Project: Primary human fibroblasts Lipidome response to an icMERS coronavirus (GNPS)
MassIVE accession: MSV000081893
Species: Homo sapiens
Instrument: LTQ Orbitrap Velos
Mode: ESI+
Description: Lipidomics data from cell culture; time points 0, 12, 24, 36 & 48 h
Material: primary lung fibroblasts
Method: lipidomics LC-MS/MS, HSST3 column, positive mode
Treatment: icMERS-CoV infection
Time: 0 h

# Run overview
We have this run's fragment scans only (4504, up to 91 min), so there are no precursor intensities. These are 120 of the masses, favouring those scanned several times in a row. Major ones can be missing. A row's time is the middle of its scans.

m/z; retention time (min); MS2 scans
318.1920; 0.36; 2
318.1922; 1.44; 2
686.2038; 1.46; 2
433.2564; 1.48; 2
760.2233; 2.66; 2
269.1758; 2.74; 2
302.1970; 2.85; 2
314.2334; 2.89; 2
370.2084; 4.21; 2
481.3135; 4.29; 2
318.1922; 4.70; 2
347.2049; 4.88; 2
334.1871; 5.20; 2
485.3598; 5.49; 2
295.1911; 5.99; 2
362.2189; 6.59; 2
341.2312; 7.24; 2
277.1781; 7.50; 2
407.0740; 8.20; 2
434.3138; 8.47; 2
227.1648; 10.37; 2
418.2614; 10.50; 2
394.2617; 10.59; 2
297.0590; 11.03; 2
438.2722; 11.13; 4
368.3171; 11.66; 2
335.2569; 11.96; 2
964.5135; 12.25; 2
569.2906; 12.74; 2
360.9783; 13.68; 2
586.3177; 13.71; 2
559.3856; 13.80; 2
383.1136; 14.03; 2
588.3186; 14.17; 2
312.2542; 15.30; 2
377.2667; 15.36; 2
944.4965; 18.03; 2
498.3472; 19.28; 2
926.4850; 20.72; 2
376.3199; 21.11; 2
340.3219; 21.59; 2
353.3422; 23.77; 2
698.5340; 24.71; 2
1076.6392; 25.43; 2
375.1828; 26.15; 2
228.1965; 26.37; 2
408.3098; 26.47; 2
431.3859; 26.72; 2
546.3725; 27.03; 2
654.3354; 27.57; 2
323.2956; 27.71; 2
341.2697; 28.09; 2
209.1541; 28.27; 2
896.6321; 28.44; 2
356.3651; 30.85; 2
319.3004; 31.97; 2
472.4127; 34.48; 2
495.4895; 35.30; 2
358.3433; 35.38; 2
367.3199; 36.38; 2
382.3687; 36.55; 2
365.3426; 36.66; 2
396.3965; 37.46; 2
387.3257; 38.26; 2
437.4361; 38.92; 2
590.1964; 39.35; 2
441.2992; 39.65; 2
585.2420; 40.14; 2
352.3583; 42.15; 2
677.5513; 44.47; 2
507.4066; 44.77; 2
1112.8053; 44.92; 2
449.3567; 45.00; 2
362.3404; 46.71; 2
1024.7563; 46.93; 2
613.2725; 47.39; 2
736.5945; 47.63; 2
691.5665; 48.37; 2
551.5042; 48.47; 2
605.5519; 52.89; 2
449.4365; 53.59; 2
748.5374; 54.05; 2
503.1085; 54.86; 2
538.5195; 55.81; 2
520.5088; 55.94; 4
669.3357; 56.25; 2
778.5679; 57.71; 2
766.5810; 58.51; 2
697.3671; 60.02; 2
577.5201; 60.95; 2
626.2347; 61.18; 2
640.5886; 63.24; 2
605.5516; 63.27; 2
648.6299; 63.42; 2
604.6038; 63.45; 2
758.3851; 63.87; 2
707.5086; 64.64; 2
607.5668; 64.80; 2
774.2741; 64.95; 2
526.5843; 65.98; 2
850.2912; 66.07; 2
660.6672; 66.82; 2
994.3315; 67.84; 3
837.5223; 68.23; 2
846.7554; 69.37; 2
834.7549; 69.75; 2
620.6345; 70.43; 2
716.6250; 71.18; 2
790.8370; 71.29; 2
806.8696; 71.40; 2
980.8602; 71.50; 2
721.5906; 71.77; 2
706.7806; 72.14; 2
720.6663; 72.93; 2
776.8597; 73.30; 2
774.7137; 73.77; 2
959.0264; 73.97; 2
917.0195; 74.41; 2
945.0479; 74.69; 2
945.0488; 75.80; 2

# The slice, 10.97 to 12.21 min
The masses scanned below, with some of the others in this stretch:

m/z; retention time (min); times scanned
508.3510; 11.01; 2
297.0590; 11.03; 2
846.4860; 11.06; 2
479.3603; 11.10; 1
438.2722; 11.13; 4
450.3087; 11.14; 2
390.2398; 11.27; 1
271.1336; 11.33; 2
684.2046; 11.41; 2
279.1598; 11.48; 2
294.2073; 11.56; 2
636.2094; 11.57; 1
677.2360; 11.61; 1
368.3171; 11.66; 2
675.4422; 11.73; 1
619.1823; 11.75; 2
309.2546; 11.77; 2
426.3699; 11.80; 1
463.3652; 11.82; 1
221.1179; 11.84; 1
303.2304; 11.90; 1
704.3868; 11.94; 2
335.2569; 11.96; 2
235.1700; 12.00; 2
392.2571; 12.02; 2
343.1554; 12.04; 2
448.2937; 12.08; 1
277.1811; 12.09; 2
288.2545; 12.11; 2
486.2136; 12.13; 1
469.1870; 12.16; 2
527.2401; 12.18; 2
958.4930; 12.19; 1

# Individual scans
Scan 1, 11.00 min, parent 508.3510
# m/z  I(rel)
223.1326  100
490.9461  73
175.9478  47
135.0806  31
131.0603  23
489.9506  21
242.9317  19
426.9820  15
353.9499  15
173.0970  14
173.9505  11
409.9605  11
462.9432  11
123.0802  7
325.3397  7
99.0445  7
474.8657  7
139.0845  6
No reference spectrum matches. No confident formula. Low-mass fragments fit 131.0603 C8H7N2+, 99.0445 C5H7O2+.

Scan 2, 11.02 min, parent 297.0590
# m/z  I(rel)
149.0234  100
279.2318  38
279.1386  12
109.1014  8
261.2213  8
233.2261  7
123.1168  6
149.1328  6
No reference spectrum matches. No confident formula.

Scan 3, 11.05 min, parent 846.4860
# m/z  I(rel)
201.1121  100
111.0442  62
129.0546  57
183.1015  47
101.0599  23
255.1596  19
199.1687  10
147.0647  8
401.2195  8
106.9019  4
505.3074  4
Ion formula probably C42H72NO16+. Confidence 0.75.
Annotated peaks:
- m/z 101.0599 C5H9O2+
- m/z 111.0442 C6H7O2+
- m/z 129.0546 C6H9O3+
- m/z 147.0647 C6H11O4+
- m/z 183.1015 C10H15O3+
- m/z 199.1687 C12H23O2+
- m/z 201.1121 C10H17O4+
- m/z 255.1596 C14H23O4+
- m/z 401.2195 C20H33O8+

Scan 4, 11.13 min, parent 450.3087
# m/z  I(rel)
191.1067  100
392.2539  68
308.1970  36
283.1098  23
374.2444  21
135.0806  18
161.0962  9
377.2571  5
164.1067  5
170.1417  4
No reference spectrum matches. No confident formula.

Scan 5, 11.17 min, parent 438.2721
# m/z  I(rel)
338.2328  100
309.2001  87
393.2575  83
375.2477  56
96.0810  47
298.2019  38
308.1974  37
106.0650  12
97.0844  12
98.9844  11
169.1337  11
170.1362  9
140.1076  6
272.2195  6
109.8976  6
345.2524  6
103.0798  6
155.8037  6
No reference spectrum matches. No confident formula. Low-mass fragments fit 140.1076 C8H14NO+, 106.0650 C7H8N+, 96.0810 C6H10N+.

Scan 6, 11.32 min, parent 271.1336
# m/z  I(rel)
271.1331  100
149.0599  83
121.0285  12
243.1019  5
Ion formula C17H19O3+; adduct and structure open. Confidence 0.99. Class: Benzene and substituted derivatives.
Annotated peaks:
- m/z 121.0285 C7H5O2+
- m/z 149.0599 C9H9O2+
- m/z 243.1019 C15H15O3+
- m/z 271.1331 precursor

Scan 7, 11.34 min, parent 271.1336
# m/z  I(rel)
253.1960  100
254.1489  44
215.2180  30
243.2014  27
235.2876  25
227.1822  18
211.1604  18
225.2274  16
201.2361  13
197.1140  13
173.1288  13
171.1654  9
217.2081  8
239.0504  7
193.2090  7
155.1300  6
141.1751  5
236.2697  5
Ion formula C17H19O3+; adduct and structure open. This scan alone may not settle the call. Much of the strong signal is not assigned to this ion.

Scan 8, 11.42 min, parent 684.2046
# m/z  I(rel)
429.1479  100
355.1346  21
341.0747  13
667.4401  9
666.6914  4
Reads as siloxane background ion. This scan alone may not settle the call. Confidence 0.93.

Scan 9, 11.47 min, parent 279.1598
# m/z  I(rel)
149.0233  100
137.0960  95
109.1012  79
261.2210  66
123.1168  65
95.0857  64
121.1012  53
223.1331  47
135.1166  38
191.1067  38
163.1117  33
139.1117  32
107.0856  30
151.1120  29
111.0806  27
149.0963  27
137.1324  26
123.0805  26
C16H23O4+; most likely C16H22O4 as [M+H]+. No structure assigned. Confidence 0.82. Class: Benzene and substituted derivatives.
Candidates for C16H22O4 [M+H]+, with the chance of each:
- 0.26 Dibutyl phthalate, CCCCOC(=O)c1ccccc1C(=O)OCCCC
- 0.09 MEHP, CCCCC(CC)COC(=O)c1ccccc1C(=O)O
- 0.08 Diisobutyl phthalate, CC(C)COC(=O)c1ccccc1C(=O)OCC(C)C
- 0.04 Octyl hydrogen phthalate, CCCCCCCCOC(=O)c1ccccc1C(=O)O
- 0.53 not listed
Annotated peaks:
- m/z 95.0857 C7H11+
- m/z 107.0856 C8H11+
- m/z 109.1012 C8H13+
- m/z 111.0806 C7H11O+
- m/z 121.1012 C9H13+
- m/z 123.0805 C8H11O+
- m/z 123.1168 C9H15+
- m/z 135.1166 C10H15+
- m/z 137.0960 C9H13O+
- m/z 137.1324 C10H17+
- m/z 139.1117 C9H15O+
- m/z 149.0233 C8H5O3+
- m/z 149.0963 C10H13O+
- m/z 151.1120 C10H15O+
- m/z 163.1117 C11H15O+
- m/z 191.1067 C12H15O2+
- m/z 223.1331 C13H19O3+

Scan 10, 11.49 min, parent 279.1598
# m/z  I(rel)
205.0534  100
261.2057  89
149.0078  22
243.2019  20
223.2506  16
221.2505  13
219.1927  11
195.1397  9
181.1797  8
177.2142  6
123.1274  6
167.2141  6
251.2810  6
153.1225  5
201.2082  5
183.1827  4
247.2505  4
Ion formula C16H23O4+; adduct and structure open. This scan alone may not settle the call. Much of the strong signal is not assigned to this ion.

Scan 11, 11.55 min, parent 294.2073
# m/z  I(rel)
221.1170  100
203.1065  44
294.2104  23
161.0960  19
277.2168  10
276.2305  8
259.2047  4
Ion formula probably C17H28NO3+. This scan alone may not settle the call. Confidence 0.88.
Annotated peaks:
- m/z 161.0960 C11H13O+
- m/z 221.1170 C13H17O3+

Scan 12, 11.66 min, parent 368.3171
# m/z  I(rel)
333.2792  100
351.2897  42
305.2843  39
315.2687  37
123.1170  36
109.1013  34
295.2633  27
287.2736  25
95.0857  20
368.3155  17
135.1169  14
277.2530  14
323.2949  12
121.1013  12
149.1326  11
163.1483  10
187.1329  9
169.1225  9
C22H42NO3+; most likely C22H38O3 as [M+NH4]+. No structure assigned. Confidence 0.85.
Annotated peaks:
- m/z 95.0857 C7H11+
- m/z 109.1013 C8H13+
- m/z 121.1013 C9H13+
- m/z 123.1170 C9H15+
- m/z 135.1169 C10H15+
- m/z 149.1326 C11H17+
- m/z 163.1483 C12H19+
- m/z 169.1225 C10H17O2+
- m/z 187.1329 C10H19O3+
- m/z 277.2530 C19H33O+
- m/z 287.2736 C21H35+
- m/z 295.2633 C19H35O2+
- m/z 305.2843 C21H37O+
- m/z 315.2687 C22H35O+
- m/z 323.2949 C21H39O2+
- m/z 333.2792 C22H37O2+
- m/z 351.2897 C22H39O3+
- m/z 368.3155 precursor

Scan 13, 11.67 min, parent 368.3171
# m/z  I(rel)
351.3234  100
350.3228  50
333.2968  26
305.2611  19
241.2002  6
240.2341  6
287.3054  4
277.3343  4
Ion formula C22H42NO3+; adduct and structure open. This scan alone may not settle the call. Much of the strong signal is not assigned to this ion.

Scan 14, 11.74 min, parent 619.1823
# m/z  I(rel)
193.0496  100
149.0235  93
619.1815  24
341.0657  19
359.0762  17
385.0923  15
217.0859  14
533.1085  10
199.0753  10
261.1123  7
Ion formula probably C33H31O12+. This ion alone may not settle the call. Confidence 0.66.
Annotated peaks:
- m/z 149.0235 C8H5O3+
- m/z 193.0496 C10H9O4+
- m/z 199.0753 C13H11O2+
- m/z 217.0859 C13H13O3+
- m/z 261.1123 C15H17O4+
- m/z 341.0657 C18H13O7+
- m/z 359.0762 C18H15O8+
- m/z 385.0923 C20H17O8+
- m/z 533.1085 C28H21O11+
- m/z 619.1815 precursor

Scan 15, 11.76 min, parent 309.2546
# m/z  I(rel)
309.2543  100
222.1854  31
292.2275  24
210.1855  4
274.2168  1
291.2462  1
Ion formula C18H33N2O2+; adduct and structure open. Confidence 0.99.
Annotated peaks:
- m/z 210.1855 C13H24NO+
- m/z 222.1854 C14H24NO+
- m/z 274.2168 C18H28NO+
- m/z 292.2275 C18H30NO2+
- m/z 309.2543 precursor

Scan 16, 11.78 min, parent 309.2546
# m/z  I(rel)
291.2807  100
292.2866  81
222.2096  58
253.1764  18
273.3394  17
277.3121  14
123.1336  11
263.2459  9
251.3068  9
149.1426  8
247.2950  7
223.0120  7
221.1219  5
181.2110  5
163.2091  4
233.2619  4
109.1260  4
Ion formula C18H33N2O2+; adduct and structure open. This scan alone may not settle the call.

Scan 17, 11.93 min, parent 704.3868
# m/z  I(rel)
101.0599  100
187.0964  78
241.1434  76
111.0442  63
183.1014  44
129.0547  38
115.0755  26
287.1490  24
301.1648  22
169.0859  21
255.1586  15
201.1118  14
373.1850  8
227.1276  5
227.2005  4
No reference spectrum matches. Formula candidates: C34H58NO14+, score 0.35.

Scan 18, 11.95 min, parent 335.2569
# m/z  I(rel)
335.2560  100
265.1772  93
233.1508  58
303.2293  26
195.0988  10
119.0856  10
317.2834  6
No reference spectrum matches. Formula candidates: C19H36NaO3+, score 0.15. Precursor loses CH4O to 303.2293. Low-mass fragments fit 119.0856 C9H11+.

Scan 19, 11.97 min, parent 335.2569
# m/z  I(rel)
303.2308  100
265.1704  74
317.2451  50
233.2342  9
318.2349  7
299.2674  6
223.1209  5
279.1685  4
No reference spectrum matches. No confident formula. Precursor loses H2O to 317.2451, CH4O to 303.2308.

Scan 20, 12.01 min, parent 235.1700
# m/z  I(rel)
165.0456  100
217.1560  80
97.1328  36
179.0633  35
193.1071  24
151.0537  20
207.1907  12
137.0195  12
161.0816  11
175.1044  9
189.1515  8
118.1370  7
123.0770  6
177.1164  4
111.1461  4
Ion formula C15H23O2+; adduct and structure open. This scan alone may not settle the call. Much of the strong signal is not assigned to this ion.

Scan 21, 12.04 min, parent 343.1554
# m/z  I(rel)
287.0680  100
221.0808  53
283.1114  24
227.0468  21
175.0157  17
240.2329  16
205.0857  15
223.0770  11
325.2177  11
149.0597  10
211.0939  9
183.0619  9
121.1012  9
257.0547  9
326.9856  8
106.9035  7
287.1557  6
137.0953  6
Probably not a sample metabolite as such: calcium adduct ion, CaC14H27N2O5+. Confidence 0.51.

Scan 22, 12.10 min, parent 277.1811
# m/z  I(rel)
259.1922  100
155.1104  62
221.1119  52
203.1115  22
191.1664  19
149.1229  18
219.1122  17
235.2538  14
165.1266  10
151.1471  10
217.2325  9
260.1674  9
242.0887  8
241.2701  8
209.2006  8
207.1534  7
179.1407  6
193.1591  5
Ion formula C17H25O3+; adduct and structure open. This scan alone may not settle the call. Much of the strong signal is not assigned to this ion.

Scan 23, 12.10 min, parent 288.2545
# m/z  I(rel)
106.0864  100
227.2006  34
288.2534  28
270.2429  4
[M+H]+ of C16H33NO3; probably Lauryl diethanolamide, CCCCCCCCCCCC(=O)N(CCO)CCO or a near isomer. Confidence 0.83.
Candidates for C16H33NO3 [M+H]+, with the chance of each:
- 0.43 Lauryl diethanolamide, CCCCCCCCCCCC(=O)N(CCO)CCO
- 0.57 not listed
Annotated peaks:
- m/z 106.0864 C4H12NO2+
- m/z 227.2006 C14H27O2+
- m/z 270.2429 C16H32NO2+
- m/z 288.2534 precursor

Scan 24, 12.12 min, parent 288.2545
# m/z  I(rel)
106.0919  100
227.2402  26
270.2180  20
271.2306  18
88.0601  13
Ion formula C16H34NO3+; adduct and structure open. This scan alone may not settle the call. Much of the strong signal is not assigned to this ion.

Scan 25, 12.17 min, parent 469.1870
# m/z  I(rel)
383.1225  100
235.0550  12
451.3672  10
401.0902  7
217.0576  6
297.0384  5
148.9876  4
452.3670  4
Ion formula probably C26H29O8+. This ion alone may not settle the call. Much of the strong signal is not assigned to this ion.

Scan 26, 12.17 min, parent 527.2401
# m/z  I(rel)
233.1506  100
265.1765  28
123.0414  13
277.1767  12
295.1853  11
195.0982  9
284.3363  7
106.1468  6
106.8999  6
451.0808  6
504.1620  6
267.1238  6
Ion formula probably C28H35N2O8+. This ion alone may not settle the call. Confidence 0.76.
Annotated peaks:
- m/z 195.0982 C6H15N2O5+
- m/z 233.1506 C10H21N2O4+
- m/z 265.1765 C11H25N2O5+
- m/z 267.1238 C14H19O5+
- m/z 277.1767 C12H25N2O5+
- m/z 295.1853 C12H27N2O6+

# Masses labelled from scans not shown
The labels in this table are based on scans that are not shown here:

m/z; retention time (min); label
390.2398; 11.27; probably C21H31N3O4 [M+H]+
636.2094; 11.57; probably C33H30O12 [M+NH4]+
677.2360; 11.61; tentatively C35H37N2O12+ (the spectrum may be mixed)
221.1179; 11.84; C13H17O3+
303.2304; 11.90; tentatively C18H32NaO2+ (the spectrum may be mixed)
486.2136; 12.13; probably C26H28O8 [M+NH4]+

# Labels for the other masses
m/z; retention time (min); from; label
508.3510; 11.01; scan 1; unassigned
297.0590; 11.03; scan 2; unassigned
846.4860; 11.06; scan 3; tentatively C42H72NO16+
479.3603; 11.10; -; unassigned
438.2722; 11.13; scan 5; unassigned
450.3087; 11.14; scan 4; unassigned
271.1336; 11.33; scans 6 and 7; C17H19O3+
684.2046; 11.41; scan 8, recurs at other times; probably a siloxane background ion (perhaps background, or a peak's tail)
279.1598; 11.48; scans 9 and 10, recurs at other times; probably C16H22O4 [M+H]+ (perhaps background, or a peak's tail)
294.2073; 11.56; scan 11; tentatively C17H28NO3+
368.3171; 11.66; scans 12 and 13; probably C22H38O3 [M+NH4]+
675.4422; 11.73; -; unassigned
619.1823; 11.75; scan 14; tentatively C33H31O12+
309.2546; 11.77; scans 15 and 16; C18H33N2O2+
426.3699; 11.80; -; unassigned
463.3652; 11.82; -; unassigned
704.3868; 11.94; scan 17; unassigned
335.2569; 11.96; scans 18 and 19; unassigned
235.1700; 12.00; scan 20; probably C15H23O2+ (the spectrum may be mixed)
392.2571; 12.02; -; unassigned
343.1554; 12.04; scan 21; probably a calcium adduct ion
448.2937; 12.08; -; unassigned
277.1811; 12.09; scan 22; probably C17H25O3+ (the spectrum may be mixed)
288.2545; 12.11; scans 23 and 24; likely Lauryl diethanolamide or an isomer, C16H33NO3 [M+H]+, usually a lab contaminant
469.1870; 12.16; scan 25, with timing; probably [M+H]+ of the molecule that gives 486.2136 (C26H28O8)
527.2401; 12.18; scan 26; tentatively C28H35N2O8+
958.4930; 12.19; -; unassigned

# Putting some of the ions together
- At 12.13 min, 2 masses probably come from one molecule, C26H28O8: 486.2136 [M+NH4]+ and 469.1870 [M+H]+.